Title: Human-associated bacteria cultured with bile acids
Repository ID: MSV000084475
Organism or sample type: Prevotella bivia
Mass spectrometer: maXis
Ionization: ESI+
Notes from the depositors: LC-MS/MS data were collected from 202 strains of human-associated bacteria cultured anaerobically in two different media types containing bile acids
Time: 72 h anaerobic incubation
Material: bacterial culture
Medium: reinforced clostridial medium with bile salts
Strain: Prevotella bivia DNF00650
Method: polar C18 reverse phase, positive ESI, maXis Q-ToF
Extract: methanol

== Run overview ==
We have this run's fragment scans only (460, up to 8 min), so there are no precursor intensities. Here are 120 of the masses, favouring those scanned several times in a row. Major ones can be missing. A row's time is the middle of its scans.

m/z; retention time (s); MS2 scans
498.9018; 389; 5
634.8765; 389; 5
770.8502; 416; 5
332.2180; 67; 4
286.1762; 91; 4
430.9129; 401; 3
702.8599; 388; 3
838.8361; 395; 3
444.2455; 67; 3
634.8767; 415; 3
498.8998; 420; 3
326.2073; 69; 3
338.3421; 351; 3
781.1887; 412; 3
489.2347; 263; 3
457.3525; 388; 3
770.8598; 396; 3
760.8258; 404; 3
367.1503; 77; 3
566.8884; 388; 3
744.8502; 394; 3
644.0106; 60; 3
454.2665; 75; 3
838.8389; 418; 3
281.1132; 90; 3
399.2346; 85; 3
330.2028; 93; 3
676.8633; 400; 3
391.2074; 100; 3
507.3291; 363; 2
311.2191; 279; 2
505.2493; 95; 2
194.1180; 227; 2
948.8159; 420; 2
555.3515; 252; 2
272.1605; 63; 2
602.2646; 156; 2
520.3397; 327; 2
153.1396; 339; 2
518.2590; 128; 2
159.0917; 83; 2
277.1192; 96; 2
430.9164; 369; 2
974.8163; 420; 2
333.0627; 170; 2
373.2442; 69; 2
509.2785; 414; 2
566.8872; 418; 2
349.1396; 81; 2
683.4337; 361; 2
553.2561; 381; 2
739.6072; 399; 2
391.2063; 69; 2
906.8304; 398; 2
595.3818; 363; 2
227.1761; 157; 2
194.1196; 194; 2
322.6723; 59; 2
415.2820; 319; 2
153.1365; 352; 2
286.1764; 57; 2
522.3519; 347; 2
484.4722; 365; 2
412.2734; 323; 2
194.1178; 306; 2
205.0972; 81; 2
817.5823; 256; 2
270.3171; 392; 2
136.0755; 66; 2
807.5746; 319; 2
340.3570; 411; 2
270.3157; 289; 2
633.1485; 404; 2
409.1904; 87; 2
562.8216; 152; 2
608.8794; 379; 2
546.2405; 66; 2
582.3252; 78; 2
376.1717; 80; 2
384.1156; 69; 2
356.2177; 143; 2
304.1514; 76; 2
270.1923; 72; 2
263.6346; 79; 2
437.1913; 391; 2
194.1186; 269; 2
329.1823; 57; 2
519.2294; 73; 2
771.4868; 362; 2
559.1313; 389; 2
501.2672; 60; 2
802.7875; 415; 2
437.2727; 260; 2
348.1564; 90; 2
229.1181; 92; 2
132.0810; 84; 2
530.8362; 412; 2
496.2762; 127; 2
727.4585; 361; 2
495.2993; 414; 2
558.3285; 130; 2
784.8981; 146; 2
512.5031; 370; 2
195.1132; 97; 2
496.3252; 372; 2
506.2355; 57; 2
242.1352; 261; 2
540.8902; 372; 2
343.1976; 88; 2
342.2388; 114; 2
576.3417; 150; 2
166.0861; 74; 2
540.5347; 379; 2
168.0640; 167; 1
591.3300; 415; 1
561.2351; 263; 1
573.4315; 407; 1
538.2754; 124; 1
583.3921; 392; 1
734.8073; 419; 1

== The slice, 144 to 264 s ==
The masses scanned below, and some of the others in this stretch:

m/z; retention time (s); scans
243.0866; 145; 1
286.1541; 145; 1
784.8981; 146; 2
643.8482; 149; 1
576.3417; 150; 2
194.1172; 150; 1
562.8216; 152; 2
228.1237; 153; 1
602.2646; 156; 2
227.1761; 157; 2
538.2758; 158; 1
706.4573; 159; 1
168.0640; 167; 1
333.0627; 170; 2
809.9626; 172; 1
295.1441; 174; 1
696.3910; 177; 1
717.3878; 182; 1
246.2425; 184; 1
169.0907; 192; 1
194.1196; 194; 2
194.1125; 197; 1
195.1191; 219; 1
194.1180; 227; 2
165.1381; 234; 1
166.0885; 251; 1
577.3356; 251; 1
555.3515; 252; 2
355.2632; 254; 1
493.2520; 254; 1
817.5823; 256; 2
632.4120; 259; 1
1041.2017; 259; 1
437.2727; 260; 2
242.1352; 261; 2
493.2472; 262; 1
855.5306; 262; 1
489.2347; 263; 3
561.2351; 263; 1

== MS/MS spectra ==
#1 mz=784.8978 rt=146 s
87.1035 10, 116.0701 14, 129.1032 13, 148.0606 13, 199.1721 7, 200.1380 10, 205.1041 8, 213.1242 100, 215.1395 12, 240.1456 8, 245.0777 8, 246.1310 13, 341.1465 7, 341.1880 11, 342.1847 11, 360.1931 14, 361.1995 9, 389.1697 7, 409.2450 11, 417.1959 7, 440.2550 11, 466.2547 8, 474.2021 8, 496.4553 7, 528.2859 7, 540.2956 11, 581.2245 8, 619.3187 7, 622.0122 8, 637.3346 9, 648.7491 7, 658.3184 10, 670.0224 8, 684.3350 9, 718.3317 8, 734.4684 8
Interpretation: Low-mass fragments fit 129.1032 C6H13N2O+, 116.0701 C5H10NO2+.

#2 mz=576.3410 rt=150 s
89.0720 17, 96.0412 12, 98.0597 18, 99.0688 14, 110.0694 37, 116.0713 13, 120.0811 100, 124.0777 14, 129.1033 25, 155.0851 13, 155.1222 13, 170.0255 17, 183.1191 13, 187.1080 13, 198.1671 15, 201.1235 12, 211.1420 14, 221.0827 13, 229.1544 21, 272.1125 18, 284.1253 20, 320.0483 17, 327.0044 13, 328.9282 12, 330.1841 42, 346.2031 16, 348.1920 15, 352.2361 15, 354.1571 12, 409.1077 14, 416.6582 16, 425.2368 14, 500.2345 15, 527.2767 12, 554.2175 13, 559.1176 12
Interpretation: Low-mass fragments fit 155.0851 C12H11+, 120.0811 C8H10N+, 116.0713 C5H10NO2+.

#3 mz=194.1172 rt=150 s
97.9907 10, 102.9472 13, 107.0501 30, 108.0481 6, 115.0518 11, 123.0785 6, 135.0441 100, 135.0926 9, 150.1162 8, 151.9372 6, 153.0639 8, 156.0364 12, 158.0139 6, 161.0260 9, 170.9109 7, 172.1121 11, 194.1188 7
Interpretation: The ion is C11H16NO2+.
Fragment ions:
  107.0501 = C7H7O+ (loss of C4H9NO)
  135.0441 = C8H7O2+ (loss of C3H9N)
  194.1188 = C11H16NO2+ (precursor)

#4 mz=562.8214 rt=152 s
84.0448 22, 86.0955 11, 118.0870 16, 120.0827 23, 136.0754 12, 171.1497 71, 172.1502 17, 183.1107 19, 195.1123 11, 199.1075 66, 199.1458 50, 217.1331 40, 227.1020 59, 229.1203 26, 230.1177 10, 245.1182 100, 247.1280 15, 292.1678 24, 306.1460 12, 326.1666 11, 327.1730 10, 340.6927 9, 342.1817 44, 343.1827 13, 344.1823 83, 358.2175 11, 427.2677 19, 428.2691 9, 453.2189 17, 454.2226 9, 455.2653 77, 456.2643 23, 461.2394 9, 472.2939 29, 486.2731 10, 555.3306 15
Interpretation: Low-mass fragments fit 171.1497 C9H19N2O+, 118.0870 C5H12NO2+, 86.0955 C5H12N+, 84.0448 C4H6NO+.

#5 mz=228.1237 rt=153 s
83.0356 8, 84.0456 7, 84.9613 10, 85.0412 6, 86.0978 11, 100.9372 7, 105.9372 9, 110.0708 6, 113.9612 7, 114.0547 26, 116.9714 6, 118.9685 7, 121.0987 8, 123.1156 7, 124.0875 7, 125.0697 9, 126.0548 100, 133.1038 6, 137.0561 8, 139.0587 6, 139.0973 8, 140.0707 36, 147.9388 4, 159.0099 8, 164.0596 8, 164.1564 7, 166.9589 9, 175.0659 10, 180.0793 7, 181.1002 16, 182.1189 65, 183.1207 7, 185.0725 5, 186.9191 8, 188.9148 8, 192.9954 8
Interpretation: The ion is C11H18NO4+. Likely class: Carboxylic acids and derivatives.
Fragment ions:
  114.0547 = C5H8NO2+ (loss of C6H10O2)
  126.0548 = C6H8NO2+ (loss of C5H10O2)
  140.0707 = C7H10NO2+ (loss of C4H8O2)

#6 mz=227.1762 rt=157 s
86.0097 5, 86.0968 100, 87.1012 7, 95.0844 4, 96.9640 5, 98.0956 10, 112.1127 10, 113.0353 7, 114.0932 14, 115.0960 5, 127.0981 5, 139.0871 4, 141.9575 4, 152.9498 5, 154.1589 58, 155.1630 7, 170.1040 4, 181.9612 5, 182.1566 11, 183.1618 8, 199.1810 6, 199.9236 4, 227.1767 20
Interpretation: Ion C12H23N2O2+, likely [M+H]+ of C12H22N2O2; structure open. Likely class: Carboxylic acids and derivatives.
Ranked candidates for C12H22N2O2 [M+H]+:
  Cyclo(L-leucyl-leucyl), CC(C)CC1NC(=O)C(CC(C)C)NC1=O, p=51%
  Cyclo-(Leu-Ile), CCC(C)C1N=C(O)C(CC(C)C)N=C1O, p=4%
  not listed, p=45%
Fragment ions:
  86.0968 = C5H12N+ (loss of C7H11NO2)
  98.0956 = C6H12N+ (loss of C6H11NO2)
  112.1127 = C7H14N+ (loss of C5H9NO2)
  113.0353 = C4H5N2O2+ (loss of C8H18)
  139.0871 = C7H11N2O+ (loss of C5H12O)
  154.1589 = C10H20N+ (loss of C2H3NO2)
  199.1810 = C11H23N2O+ (loss of CO)
  227.1767 = C12H23N2O2+ (precursor)

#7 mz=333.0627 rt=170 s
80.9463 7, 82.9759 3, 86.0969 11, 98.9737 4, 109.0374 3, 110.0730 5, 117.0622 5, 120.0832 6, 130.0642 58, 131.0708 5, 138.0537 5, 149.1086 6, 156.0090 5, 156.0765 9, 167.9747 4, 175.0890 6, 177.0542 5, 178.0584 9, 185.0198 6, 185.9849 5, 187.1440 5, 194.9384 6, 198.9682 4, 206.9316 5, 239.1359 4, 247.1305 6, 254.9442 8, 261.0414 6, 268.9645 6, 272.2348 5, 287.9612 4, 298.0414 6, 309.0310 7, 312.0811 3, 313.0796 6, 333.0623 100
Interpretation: Ion formula probably C12H14N4NaO4S+. The call may need more than this one scan.
Ranked candidates for C12H14N4O4S [M+Na]+:
  Sulfadimethoxine, COc1cc(NS(=O)(=O)c2ccc(N)cc2)nc(OC)n1, p=23%
  not listed, p=77%
Fragment ions:
  98.9737 = H3O4S+
  109.0374 = C3H6N2NaO+
  130.0642 = C9H8N+
  131.0708 = C6H11O3+
  156.0765 = C6H10N3O2+ (loss of C6H4NNaO2S)
  177.0542 = C10H9O3+ (loss of C2H5N4NaOS)
  178.0584 = C6H9N3NaO2+ (loss of C6H5NO2S)
  185.9849 = C6H4NO4S+ (loss of C6H10N3Na)
  261.0414 = C9H10N4NaO2S+ (loss of C3H4O2)
  333.0623 = C12H14N4NaO4S+ (precursor)

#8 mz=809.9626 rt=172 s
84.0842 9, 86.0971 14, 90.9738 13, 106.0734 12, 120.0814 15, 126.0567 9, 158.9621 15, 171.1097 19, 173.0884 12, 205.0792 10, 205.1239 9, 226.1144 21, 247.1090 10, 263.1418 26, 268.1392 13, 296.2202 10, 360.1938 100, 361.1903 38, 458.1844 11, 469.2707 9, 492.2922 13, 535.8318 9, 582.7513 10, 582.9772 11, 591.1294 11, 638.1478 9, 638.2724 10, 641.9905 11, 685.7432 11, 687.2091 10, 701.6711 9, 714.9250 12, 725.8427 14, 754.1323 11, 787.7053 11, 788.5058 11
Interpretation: Low-mass fragments fit 120.0814 C8H10N+, 86.0971 C5H12N+.

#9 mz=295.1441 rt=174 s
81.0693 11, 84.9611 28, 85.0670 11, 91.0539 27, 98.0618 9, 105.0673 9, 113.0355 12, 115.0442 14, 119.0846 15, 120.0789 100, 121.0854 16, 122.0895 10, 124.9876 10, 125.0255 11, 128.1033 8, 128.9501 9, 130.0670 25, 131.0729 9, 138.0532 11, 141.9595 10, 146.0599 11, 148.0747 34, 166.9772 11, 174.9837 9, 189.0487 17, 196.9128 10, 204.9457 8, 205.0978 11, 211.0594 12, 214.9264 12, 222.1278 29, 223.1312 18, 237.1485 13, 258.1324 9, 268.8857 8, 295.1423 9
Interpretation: Ion formula probably C18H19N2O2+. Some main peaks are unassigned, so the spectrum may be mixed.

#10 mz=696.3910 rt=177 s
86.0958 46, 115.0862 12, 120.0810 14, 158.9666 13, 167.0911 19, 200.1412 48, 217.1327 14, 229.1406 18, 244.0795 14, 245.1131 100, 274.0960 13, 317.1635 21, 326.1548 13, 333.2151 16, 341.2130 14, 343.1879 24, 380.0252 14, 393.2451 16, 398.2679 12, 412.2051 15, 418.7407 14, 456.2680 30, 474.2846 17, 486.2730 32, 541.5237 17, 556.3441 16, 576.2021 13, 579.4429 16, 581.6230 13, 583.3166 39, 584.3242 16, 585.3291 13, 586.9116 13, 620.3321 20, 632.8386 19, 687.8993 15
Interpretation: Low-mass fragments fit 120.0810 C8H10N+, 115.0862 C5H11N2O+, 86.0958 C5H12N+.

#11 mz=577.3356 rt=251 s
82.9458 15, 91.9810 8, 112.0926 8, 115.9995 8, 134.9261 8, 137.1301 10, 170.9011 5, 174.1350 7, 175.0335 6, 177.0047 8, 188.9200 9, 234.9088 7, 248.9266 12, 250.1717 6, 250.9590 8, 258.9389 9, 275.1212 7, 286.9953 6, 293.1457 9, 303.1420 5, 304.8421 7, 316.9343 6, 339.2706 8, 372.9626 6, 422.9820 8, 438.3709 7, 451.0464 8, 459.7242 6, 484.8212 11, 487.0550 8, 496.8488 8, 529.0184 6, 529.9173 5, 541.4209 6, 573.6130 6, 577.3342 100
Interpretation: The ion is C30H50NaO9+. This ion alone may not settle the call.

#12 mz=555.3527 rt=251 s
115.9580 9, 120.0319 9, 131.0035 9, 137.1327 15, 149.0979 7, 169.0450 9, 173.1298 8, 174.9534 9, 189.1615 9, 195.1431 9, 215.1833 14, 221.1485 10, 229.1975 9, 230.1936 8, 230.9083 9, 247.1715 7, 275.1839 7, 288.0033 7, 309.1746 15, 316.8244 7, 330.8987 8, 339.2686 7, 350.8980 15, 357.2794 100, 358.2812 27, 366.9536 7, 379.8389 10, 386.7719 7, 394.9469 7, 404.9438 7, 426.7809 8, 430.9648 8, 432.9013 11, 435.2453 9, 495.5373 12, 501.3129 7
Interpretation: Ion C30H51O9+, likely [M+H]+ of C30H50O9; structure open. Likely class: Steroids and steroid derivatives.
Ranked candidates for C30H50O9 [M+H]+:
  CC(CCC(=O)O)C1CCC2C3CCC4CC(OC5OC(CO)C(O)C(O)C5O)CCC4(C)C3CC(O)C12C, p=39%
  chenodeoxycholic acid-3-O-glucoside, CC(CCC(=O)O)C1CCC2C3C(O)CC4CC(OC5OC(CO)C(O)C(O)C5O)CCC4(C)C3CCC12C, p=6%
  not listed, p=55%
Fragment ions:
  137.1327 = C10H17+
  275.1839 = C14H27O5+
  357.2794 = C24H37O2+ (loss of C6H14O7)

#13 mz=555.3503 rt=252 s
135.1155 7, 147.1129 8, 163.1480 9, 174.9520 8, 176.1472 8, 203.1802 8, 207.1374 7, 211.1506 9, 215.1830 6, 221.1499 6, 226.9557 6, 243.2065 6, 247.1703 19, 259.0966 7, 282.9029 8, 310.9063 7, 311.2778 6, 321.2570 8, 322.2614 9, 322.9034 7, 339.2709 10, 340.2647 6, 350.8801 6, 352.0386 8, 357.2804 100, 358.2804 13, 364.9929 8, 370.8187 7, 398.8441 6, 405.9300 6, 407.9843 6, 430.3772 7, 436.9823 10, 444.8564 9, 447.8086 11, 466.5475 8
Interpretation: Ion formula probably C30H51O9+. Likely class: Steroids and steroid derivatives.
Ranked candidates for C30H50O9 [M+H]+:
  CC(CCC(=O)O)C1CCC2C3CCC4CC(OC5OC(CO)C(O)C(O)C5O)CCC4(C)C3CC(O)C12C, p=14%
  not listed, p=86%
Fragment ions:
  163.1480 = C12H19+
  203.1802 = C15H23+
  207.1374 = C13H19O2+
  247.1703 = C16H23O2+
  259.0966 = C15H15O4+
  357.2804 = C24H37O2+ (loss of C6H14O7)

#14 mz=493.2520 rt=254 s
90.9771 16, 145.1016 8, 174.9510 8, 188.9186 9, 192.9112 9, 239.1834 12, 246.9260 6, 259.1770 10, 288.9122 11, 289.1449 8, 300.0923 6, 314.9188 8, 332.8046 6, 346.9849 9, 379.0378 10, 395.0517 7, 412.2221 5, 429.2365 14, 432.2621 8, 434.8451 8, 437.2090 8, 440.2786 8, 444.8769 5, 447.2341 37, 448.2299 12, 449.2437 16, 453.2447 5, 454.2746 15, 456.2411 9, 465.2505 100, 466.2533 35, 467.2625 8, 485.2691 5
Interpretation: Neutral losses: CH3NO to 448.2299, CH2O2 + H2O to 429.2365. Low-mass fragments fit 145.1016 C11H13+.

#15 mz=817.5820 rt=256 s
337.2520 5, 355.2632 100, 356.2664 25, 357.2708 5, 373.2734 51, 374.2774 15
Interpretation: The ion is C48H81O10+. Likely class: Steroids and steroid derivatives.
Fragment ions:
  337.2520 = C24H33O+
  355.2632 = C24H35O2+
  373.2734 = C24H37O3+

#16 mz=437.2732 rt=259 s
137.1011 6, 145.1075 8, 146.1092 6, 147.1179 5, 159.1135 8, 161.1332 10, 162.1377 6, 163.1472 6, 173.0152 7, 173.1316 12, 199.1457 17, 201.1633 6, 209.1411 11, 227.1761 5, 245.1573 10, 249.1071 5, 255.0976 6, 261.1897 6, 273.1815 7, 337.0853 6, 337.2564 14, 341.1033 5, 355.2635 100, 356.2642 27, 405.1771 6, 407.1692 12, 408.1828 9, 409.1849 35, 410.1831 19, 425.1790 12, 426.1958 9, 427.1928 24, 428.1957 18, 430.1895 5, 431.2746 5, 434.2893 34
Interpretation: Low-mass fragments fit 163.1472 C12H19+, 161.1332 C12H17+, 145.1075 C5H13N4O+.

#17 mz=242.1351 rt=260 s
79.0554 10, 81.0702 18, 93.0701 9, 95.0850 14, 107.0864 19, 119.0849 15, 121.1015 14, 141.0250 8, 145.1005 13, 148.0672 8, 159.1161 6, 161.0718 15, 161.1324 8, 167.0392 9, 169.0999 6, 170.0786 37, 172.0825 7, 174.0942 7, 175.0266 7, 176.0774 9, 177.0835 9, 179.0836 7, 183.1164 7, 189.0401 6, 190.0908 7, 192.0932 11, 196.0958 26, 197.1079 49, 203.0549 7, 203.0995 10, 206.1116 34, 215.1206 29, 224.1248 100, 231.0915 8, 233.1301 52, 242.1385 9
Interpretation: Neutral losses: H2O to 224.1248.

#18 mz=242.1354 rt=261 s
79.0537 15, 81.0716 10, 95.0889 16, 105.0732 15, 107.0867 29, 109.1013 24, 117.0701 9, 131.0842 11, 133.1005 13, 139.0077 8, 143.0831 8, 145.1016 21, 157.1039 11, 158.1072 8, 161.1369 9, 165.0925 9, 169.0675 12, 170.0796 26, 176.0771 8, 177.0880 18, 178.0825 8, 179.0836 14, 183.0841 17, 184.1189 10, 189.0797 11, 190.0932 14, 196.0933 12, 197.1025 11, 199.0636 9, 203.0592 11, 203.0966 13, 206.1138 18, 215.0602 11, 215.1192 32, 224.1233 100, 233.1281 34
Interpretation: Neutral losses: 2 H2O to 206.1138, C2H6O to 196.0933.

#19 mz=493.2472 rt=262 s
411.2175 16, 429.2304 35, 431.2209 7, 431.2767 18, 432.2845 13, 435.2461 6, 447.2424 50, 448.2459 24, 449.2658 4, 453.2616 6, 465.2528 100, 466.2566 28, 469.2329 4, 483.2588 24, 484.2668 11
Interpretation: Neutral losses: CO to 465.2528, CH2O2 to 447.2424, CH2O2 + H2O to 429.2304.

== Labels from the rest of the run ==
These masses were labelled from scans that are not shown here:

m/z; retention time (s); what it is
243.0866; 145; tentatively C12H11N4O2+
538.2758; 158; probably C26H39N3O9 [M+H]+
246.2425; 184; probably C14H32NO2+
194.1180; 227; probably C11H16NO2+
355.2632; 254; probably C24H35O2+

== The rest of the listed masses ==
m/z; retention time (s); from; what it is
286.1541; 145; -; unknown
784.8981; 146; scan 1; unknown
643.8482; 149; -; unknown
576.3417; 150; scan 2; unknown
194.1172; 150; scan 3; C11H16NO2+
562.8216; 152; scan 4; unknown
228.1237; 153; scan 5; C11H18NO4+
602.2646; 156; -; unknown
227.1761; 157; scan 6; probably C12H22N2O2 [M+H]+
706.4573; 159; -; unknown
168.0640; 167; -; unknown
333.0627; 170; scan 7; tentatively C12H14N4NaO4S+
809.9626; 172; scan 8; unknown
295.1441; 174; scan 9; tentatively C18H19N2O2+ (the spectrum may be mixed)
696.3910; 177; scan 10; unknown
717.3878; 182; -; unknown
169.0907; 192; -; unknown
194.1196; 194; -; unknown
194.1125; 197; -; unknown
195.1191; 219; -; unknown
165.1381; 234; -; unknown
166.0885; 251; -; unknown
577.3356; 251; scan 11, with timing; probably [M+Na]+ of the molecule that gives 555.3515 (C30H50O9)
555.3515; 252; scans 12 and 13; probably C30H50O9 [M+H]+
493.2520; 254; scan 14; unknown
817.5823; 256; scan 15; C48H81O10+
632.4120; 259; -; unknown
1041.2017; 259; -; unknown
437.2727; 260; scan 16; unknown
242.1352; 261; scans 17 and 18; unknown
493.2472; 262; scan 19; unknown
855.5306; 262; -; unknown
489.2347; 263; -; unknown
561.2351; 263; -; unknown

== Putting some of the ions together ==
- At 252 s, 2 masses probably come from one molecule, C30H50O9: 555.3515 [M+H]+ and 577.3356 [M+Na]+.